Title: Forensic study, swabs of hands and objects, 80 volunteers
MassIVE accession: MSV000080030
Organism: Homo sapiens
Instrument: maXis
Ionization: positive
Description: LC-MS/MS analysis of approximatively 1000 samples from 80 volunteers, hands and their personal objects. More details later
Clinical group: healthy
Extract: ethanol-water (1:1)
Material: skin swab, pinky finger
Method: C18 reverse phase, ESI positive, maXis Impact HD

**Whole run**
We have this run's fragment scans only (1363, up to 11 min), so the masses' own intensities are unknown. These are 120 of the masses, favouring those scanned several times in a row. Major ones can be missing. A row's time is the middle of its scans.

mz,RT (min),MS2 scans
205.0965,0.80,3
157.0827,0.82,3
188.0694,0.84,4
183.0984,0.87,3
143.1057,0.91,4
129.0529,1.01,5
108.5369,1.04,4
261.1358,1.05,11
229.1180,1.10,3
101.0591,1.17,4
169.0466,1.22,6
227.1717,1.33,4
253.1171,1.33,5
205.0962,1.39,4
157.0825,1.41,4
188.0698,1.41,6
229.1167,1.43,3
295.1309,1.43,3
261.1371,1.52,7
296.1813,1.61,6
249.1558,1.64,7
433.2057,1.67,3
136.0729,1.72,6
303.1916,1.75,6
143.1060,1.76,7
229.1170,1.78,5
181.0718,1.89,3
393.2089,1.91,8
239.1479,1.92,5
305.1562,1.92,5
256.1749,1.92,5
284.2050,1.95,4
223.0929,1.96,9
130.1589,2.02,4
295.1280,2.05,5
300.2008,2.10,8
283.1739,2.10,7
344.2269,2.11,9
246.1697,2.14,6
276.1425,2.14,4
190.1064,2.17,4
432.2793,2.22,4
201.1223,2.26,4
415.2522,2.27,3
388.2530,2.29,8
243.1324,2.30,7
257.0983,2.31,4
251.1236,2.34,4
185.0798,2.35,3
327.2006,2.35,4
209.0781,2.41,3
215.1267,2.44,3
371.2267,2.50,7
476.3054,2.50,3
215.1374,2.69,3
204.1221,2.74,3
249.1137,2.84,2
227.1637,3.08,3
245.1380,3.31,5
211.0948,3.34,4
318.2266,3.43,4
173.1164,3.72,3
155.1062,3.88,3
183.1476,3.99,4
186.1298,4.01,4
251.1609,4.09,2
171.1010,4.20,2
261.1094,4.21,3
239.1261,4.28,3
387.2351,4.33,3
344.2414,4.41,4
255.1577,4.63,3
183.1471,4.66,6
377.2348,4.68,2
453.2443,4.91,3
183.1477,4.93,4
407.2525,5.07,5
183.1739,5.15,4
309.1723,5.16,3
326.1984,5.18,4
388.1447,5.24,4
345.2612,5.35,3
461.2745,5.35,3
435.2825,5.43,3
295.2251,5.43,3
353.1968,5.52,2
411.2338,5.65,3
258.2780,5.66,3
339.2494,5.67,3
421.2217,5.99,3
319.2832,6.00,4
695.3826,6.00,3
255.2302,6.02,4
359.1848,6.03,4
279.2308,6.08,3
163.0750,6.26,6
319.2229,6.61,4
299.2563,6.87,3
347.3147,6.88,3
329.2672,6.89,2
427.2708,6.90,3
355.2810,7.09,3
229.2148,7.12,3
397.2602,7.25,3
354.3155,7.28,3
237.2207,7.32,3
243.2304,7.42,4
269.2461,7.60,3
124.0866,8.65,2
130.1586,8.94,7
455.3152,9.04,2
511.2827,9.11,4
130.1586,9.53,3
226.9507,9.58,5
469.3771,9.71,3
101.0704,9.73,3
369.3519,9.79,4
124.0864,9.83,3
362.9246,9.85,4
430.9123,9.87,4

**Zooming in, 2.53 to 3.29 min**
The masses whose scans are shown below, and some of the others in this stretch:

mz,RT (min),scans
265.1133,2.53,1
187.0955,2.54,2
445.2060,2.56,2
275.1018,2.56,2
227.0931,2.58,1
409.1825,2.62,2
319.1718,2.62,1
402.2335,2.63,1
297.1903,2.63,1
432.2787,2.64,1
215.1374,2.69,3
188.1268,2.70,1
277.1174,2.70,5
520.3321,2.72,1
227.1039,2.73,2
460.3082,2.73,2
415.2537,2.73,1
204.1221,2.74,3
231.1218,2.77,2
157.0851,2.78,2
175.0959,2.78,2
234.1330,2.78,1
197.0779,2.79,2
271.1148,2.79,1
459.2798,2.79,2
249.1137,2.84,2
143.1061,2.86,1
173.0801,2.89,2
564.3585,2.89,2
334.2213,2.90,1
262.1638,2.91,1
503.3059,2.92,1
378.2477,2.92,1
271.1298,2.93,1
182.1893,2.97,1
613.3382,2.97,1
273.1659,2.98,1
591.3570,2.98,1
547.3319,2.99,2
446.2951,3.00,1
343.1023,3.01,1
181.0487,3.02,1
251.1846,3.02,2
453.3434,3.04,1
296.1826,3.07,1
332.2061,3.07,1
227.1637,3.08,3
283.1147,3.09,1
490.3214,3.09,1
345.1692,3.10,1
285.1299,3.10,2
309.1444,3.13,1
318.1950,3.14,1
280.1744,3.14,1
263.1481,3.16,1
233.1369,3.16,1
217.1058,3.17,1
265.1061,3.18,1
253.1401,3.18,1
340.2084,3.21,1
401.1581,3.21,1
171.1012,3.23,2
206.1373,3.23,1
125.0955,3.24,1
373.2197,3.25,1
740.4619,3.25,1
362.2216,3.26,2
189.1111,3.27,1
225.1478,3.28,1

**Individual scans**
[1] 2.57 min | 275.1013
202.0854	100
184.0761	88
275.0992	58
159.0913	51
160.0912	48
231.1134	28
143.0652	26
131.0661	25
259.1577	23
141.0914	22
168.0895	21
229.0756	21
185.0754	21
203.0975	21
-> Ranked ion formulas (unconfirmed): C14H15N2O4+, score 0.54. If right, neutral C14H14N2O4, [M+H]+. Assuming C14H15N2O4+: fragment formulas: 231.1134 C13H15N2O2+, 202.0854 C12H12NO2+, 184.0761 C12H10NO+, 159.0913 C10H11N2+.

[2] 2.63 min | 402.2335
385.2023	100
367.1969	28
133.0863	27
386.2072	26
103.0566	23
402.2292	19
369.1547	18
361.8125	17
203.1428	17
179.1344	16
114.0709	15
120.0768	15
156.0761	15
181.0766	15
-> Mass differences fit H2O + NH3 to 367.1969. By mass alone: 133.0863 C6H13O3+. Commonly read as 133.0863 (polyethylene glycol unit), though other structures fit.

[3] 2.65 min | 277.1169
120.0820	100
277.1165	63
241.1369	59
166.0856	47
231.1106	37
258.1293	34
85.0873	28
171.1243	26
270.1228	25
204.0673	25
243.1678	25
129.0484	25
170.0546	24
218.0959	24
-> Ion C14H17N2O4+, likely [M+H]+ of C14H16N2O4; structure open.

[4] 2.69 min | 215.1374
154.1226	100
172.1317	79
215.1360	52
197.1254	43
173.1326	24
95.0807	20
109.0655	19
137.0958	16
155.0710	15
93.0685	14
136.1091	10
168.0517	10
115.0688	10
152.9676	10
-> Mass differences fit HNCO to 172.1317. By mass alone: 154.1226 C9H16NO+.

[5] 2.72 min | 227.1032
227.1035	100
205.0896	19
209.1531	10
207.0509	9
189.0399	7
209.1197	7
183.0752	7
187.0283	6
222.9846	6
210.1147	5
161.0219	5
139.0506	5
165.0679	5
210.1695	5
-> No annotation.

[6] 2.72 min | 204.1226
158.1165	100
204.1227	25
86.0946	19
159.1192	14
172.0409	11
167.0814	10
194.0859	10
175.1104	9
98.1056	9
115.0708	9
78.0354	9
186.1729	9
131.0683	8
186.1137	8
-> Ion formula C9H18NO4+; adduct and structure open. Confidence 0.99.
Peak formulas, by exact mass: 158.1165 = C8H16NO2+ | 204.1227 = C9H18NO4+ (precursor)

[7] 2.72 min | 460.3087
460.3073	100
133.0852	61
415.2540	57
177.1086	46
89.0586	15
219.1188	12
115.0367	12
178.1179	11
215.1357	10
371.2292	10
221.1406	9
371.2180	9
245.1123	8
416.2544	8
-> By mass alone: 89.0586 C4H9O2+. Commonly read as 89.0586 (polyethylene glycol unit), though other structures fit.

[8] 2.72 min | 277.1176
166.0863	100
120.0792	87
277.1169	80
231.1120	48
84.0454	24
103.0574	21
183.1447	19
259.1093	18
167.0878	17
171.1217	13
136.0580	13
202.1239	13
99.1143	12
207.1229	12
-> Ion formula C14H17N2O4+; adduct and structure open. A better scan would help confirm this.

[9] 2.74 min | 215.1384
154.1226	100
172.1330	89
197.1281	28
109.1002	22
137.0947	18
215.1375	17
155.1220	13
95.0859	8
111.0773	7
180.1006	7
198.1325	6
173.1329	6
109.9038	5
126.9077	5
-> Ion formula C10H19N2O3+; adduct and structure open. Confidence 1.00.
Peak formulas, by exact mass: 95.0859 = C7H11+ | 109.1002 = C8H13+ | 137.0947 = C9H13O+ | 154.1226 = C9H16NO+ | 172.1330 = C9H18NO2+ | 180.1006 = C10H14NO2+ | 197.1281 = C10H17N2O2+ | 215.1375 = C10H19N2O3+ (precursor)

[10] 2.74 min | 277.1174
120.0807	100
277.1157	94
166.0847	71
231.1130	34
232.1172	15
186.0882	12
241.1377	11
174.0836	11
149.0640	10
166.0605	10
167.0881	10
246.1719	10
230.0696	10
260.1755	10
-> Ion C14H17N2O4+, likely [M+H]+ of C14H16N2O4; structure open. Confidence 0.83.
Peak formulas, by exact mass: 120.0807 = C8H10N+ | 166.0847 = C9H12NO2+ | 231.1130 = C13H15N2O2+ | 277.1157 = C14H17N2O4+ (precursor)

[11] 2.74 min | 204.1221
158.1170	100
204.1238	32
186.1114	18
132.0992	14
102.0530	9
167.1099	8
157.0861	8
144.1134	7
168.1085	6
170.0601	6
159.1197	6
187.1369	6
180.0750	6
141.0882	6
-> Ion formula C9H18NO4+; adduct and structure open. Confidence 0.98.
Peak formulas, by exact mass: 157.0861 = C8H13O3+ | 158.1170 = C8H16NO2+ | 186.1114 = C9H16NO3+ | 204.1238 = C9H18NO4+ (precursor)

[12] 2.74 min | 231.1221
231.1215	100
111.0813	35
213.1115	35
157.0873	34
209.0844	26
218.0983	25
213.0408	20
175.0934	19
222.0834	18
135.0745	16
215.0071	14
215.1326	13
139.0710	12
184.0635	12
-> Ion formula C11H19O5+; adduct and structure open. Much of the strong signal is not assigned to this ion.

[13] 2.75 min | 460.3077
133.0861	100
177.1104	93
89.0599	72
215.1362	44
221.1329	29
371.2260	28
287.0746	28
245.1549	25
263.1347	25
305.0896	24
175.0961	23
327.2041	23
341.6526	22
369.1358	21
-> By mass alone: 133.0861 C6H13O3+, 89.0599 C4H9O2+. Commonly read as 133.0861 (polyethylene glycol unit), 89.0599 (polyethylene glycol unit), though other structures fit.

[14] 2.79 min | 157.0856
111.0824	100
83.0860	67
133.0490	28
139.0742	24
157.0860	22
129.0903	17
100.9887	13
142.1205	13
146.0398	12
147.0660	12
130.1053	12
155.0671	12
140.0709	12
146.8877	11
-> Best ion formula, uncertain: C8H13O3+.

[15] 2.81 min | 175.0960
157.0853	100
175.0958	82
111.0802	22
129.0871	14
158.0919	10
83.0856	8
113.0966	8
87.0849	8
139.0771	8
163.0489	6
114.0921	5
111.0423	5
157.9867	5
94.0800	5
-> Ion C8H15O4+, likely [M+H]+ of C8H14O4; structure open. A better scan would help confirm this. Confidence 0.82.
Peak formulas, by exact mass: 83.0856 = C6H11+ | 111.0802 = C7H11O+ | 113.0966 = C7H13O+ | 157.0853 = C8H13O3+ | 175.0958 = C8H15O4+ (precursor)

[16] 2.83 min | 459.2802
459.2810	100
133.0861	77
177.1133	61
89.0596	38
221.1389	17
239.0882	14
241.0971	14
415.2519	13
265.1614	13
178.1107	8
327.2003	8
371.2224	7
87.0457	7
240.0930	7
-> [M+H]+ of C20H42O11, probably decaethylene glycol, OCCOCCOCCOCCOCCOCCOCCOCCOCCOCCO. A better scan would help confirm this. Confidence 0.77.
Peak formulas, by exact mass: 89.0596 = C4H9O2+ (*CCOCCO) | 133.0861 = C6H13O3+ (*CCOCCOCCO) | 221.1389 = C10H21O5+ (*CCOCCOCCOCCOCCO) | 327.2003 = C14H31O8+ (*OCCOCCOCCOCCOCCOCCOCCO) | 415.2519 = C18H39O10+ | 459.2810 = C20H43O11+ (precursor)
Possible structures for C20H42O11 [M+H]+ (probability): decaethylene glycol, OCCOCCOCCOCCOCCOCCOCCOCCOCCOCCO 0.77 | COC(COCCOCCOCCOCCOCCOCCOCCOCCO)OC 0.03 | not listed 0.20

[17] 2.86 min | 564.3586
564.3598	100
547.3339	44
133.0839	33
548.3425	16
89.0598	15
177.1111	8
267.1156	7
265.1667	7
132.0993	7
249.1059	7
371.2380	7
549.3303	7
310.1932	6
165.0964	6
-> Best ion formula, uncertain: C24H54NO13+. A better scan would help confirm this.

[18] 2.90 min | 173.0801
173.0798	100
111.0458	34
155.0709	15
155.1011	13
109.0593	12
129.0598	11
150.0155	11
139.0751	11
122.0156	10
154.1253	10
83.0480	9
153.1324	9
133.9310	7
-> Best ion formula, uncertain: C8H13O4+.

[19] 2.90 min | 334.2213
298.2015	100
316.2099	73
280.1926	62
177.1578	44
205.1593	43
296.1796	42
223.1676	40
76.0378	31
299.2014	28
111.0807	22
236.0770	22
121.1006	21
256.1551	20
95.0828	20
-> Best ion formula, uncertain: C16H32NO6+.

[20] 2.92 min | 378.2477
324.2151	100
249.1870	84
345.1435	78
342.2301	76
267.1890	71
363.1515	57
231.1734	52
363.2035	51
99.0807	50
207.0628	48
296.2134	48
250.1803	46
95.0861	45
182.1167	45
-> Mass differences fit 3 H2O to 324.2151. By mass alone: 99.0807 C6H11O+, 95.0861 C7H11+.

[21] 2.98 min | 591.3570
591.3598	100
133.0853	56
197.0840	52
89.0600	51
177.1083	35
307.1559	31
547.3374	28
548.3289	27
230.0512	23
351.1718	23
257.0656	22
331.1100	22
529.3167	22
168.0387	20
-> Best ion formula, uncertain: C26H55O14+. A better scan would help confirm this. Much of the strong signal is not assigned to this ion.

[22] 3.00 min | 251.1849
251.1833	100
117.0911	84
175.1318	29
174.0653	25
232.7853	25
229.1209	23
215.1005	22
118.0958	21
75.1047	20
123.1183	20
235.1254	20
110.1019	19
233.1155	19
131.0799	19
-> By mass alone: 117.0911 C6H13O2+.

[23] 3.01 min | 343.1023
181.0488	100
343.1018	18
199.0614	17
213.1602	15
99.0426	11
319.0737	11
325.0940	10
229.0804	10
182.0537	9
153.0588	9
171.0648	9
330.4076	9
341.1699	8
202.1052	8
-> Best ion formula, uncertain: C15H19O9+. Confidence 0.84.
Peak formulas, by exact mass: 99.0426 = C5H7O2+ | 171.0648 = C8H11O4+ | 181.0488 = C9H9O4+ | 343.1018 = C15H19O9+ (precursor)

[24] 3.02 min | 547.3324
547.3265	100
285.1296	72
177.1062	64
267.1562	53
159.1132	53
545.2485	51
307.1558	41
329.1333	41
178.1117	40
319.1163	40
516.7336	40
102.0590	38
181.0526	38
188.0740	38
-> Best ion formula, uncertain: C24H51O13+. A better scan would help confirm this. Much of the strong signal is not assigned to this ion.

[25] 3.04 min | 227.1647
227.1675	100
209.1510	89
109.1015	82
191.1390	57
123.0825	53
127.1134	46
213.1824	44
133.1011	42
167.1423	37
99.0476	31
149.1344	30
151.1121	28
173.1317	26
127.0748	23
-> By mass alone: 173.1317 C13H17+, 151.1121 C10H15O+, 109.1015 C8H13+.

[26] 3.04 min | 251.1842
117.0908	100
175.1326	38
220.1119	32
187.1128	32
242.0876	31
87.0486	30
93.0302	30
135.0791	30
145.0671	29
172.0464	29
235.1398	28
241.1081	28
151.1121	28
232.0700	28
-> Unassigned.

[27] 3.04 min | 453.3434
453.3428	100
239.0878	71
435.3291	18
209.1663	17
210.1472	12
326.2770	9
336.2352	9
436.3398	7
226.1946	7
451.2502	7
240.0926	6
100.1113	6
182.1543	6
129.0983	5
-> By mass alone: 100.1113 C6H14N+.

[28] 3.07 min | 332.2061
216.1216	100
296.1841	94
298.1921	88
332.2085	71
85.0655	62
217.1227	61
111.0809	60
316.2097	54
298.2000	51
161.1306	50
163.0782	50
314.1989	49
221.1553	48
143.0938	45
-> Best ion formula, uncertain: C16H30NO6+. This spectrum alone may not be enough to confirm it. Much of the strong signal is not assigned to this ion.

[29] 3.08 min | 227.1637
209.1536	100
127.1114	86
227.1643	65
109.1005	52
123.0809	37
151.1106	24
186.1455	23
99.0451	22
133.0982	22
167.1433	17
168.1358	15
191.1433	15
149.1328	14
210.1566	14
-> Ion C13H23O3+, likely [M+H]+ of C13H22O3; structure open. Confidence 0.92.
Peak formulas, by exact mass: 109.1005 = C8H13+ | 123.0809 = C8H11O+ | 127.1114 = C8H15O+ | 149.1328 = C11H17+ | 151.1106 = C10H15O+ | 167.1433 = C11H19O+ | 191.1433 = C13H19O+ | 209.1536 = C13H21O2+ | 227.1643 = C13H23O3+ (precursor)

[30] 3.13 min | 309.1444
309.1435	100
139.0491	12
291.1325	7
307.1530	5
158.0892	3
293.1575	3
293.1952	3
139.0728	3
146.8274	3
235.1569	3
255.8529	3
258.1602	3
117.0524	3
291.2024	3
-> Best ion formula, uncertain: C15H21N2O5+. A better scan would help confirm this.

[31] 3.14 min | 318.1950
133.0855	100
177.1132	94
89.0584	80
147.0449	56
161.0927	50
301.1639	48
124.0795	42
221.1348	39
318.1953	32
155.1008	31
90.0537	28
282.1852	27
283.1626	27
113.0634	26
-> By mass alone: 90.0537 C3H8NO2+, 89.0584 C4H9O2+. Commonly read as 89.0584 (polyethylene glycol unit), though other structures fit.

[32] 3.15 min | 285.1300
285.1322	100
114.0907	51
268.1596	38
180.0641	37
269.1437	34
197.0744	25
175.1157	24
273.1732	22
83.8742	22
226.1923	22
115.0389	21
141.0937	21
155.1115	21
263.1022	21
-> Best ion formula, uncertain: C12H22NaO6+. Another ion of the same compound would help confirm this. Much of the strong signal is not assigned to this ion.

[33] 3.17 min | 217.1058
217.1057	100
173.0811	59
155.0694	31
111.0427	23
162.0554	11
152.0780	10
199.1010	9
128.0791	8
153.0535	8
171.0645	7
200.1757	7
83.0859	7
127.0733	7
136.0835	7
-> Best ion formula, uncertain: C10H17O5+. May be an in-source fragment. Confidence 0.78.
Peak formulas, by exact mass: 83.0859 = C6H11+ | 111.0427 = C6H7O2+ | 153.0535 = C8H9O3+ | 155.0694 = C8H11O3+ | 171.0645 = C8H11O4+ | 173.0811 = C8H13O4+ | 217.1057 = C10H17O5+ (precursor)

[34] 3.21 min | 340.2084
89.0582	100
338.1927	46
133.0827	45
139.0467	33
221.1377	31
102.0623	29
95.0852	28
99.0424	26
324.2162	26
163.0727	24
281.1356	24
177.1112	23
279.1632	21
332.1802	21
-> Mass differences fit C3H9N to 281.1356. By mass alone: 95.0852 C7H11+.

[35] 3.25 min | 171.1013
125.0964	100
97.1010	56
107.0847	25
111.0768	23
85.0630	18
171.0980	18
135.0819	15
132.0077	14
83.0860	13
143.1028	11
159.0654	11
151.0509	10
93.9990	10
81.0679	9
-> Ion formula C9H15O3+; adduct and structure open. A better scan would help confirm this. Confidence 0.98.
Peak formulas, by exact mass: 83.0860 = C6H11+ | 97.1010 = C7H13+ | 107.0847 = C8H11+ | 125.0964 = C8H13O+

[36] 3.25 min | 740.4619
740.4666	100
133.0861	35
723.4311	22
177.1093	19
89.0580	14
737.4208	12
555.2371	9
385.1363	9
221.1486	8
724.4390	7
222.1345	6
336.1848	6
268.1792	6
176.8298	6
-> Best ion formula, uncertain: C32H70NO17+.

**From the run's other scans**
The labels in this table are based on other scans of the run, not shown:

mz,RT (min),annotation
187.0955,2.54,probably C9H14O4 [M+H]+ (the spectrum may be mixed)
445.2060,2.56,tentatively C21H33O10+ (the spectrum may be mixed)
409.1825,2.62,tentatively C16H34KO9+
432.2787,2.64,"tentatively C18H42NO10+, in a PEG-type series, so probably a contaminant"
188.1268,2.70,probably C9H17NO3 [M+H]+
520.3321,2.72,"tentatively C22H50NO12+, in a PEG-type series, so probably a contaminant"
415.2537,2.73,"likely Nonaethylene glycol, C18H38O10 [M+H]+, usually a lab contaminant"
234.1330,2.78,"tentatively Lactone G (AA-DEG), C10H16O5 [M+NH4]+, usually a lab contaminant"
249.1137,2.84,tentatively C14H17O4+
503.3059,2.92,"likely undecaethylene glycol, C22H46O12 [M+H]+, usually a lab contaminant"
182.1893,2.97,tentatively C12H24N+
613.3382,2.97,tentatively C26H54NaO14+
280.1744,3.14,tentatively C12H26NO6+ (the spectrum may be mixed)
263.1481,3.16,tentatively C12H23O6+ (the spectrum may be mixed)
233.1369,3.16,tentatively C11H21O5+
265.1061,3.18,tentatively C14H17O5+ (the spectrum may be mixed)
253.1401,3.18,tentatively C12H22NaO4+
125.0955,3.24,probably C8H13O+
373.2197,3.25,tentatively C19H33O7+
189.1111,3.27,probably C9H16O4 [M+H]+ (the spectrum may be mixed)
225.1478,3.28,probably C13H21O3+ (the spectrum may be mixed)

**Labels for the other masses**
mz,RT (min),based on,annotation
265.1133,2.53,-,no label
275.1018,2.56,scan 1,no label
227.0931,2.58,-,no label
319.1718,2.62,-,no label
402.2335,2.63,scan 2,no label
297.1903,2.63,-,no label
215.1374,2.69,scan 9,C10H19N2O3+
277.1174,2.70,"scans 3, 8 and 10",probably C14H16N2O4 [M+H]+
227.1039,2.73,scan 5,no label
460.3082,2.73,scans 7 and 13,no label
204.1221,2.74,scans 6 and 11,C9H18NO4+
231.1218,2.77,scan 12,probably C11H19O5+ (the spectrum may be mixed)
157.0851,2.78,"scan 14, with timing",probably [M+H-H2O]+ of the molecule that gives 175.0959 (C8H14O4)
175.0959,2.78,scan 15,probably C8H14O4 [M+H]+
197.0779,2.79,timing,probably [M+Na]+ of the molecule that gives 175.0959 (C8H14O4)
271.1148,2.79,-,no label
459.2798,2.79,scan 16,"likely decaethylene glycol, C20H42O11 [M+H]+, usually a lab contaminant"
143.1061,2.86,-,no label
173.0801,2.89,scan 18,tentatively C8H13O4+
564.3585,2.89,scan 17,"tentatively C24H54NO13+, in a PEG-type series, so probably a contaminant"
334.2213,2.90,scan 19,tentatively C16H32NO6+
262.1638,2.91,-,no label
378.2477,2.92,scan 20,no label
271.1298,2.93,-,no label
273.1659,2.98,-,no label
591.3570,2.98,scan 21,"tentatively C26H55O14+ (the spectrum may be mixed), in a PEG-type series, so probably a contaminant"
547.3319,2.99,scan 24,"tentatively C24H51O13+ (the spectrum may be mixed), in a PEG-type series, so probably a contaminant"
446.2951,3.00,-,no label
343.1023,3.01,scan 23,tentatively C15H19O9+
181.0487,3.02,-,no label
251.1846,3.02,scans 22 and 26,no label
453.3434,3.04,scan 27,no label
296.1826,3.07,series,"probably an ethoxylated polymer, one of a series 44.026 Da apart in neutral mass"
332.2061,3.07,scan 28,tentatively C16H30NO6+ (the spectrum may be mixed)
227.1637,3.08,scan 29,probably C13H22O3 [M+H]+
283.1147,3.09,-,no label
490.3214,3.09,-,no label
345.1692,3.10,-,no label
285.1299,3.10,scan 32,tentatively C12H22NaO6+ (the spectrum may be mixed)
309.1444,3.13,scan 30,tentatively C15H21N2O5+
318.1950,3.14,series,"probably an ethoxylated polymer, one of a series 44.026 Da apart in neutral mass"
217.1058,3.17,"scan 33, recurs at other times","tentatively C10H17O5+ (perhaps background, or a peak's tail)"
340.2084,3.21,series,"probably an ethoxylated polymer, one of a series 44.026 Da apart in neutral mass"
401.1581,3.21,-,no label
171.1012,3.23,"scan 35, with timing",probably [M+H-H2O]+ of the molecule that gives 189.1111 (C9H16O4)
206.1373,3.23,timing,probably [M+NH4]+ of the molecule that gives 189.1111 (C9H16O4)
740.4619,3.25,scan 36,tentatively C32H70NO17+
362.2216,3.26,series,"probably an ethoxylated polymer, one of a series 44.026 Da apart in neutral mass"

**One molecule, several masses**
- At 2.78 min, 3 masses probably come from one molecule, C8H14O4: 175.0959 [M+H]+, 197.0779 [M+Na]+ and 157.0851 [M+H-H2O]+.
- At 3.27 min, 3 masses probably come from one molecule, C9H16O4: 189.1111 [M+H]+, 206.1373 [M+NH4]+ and 171.1012 [M+H-H2O]+.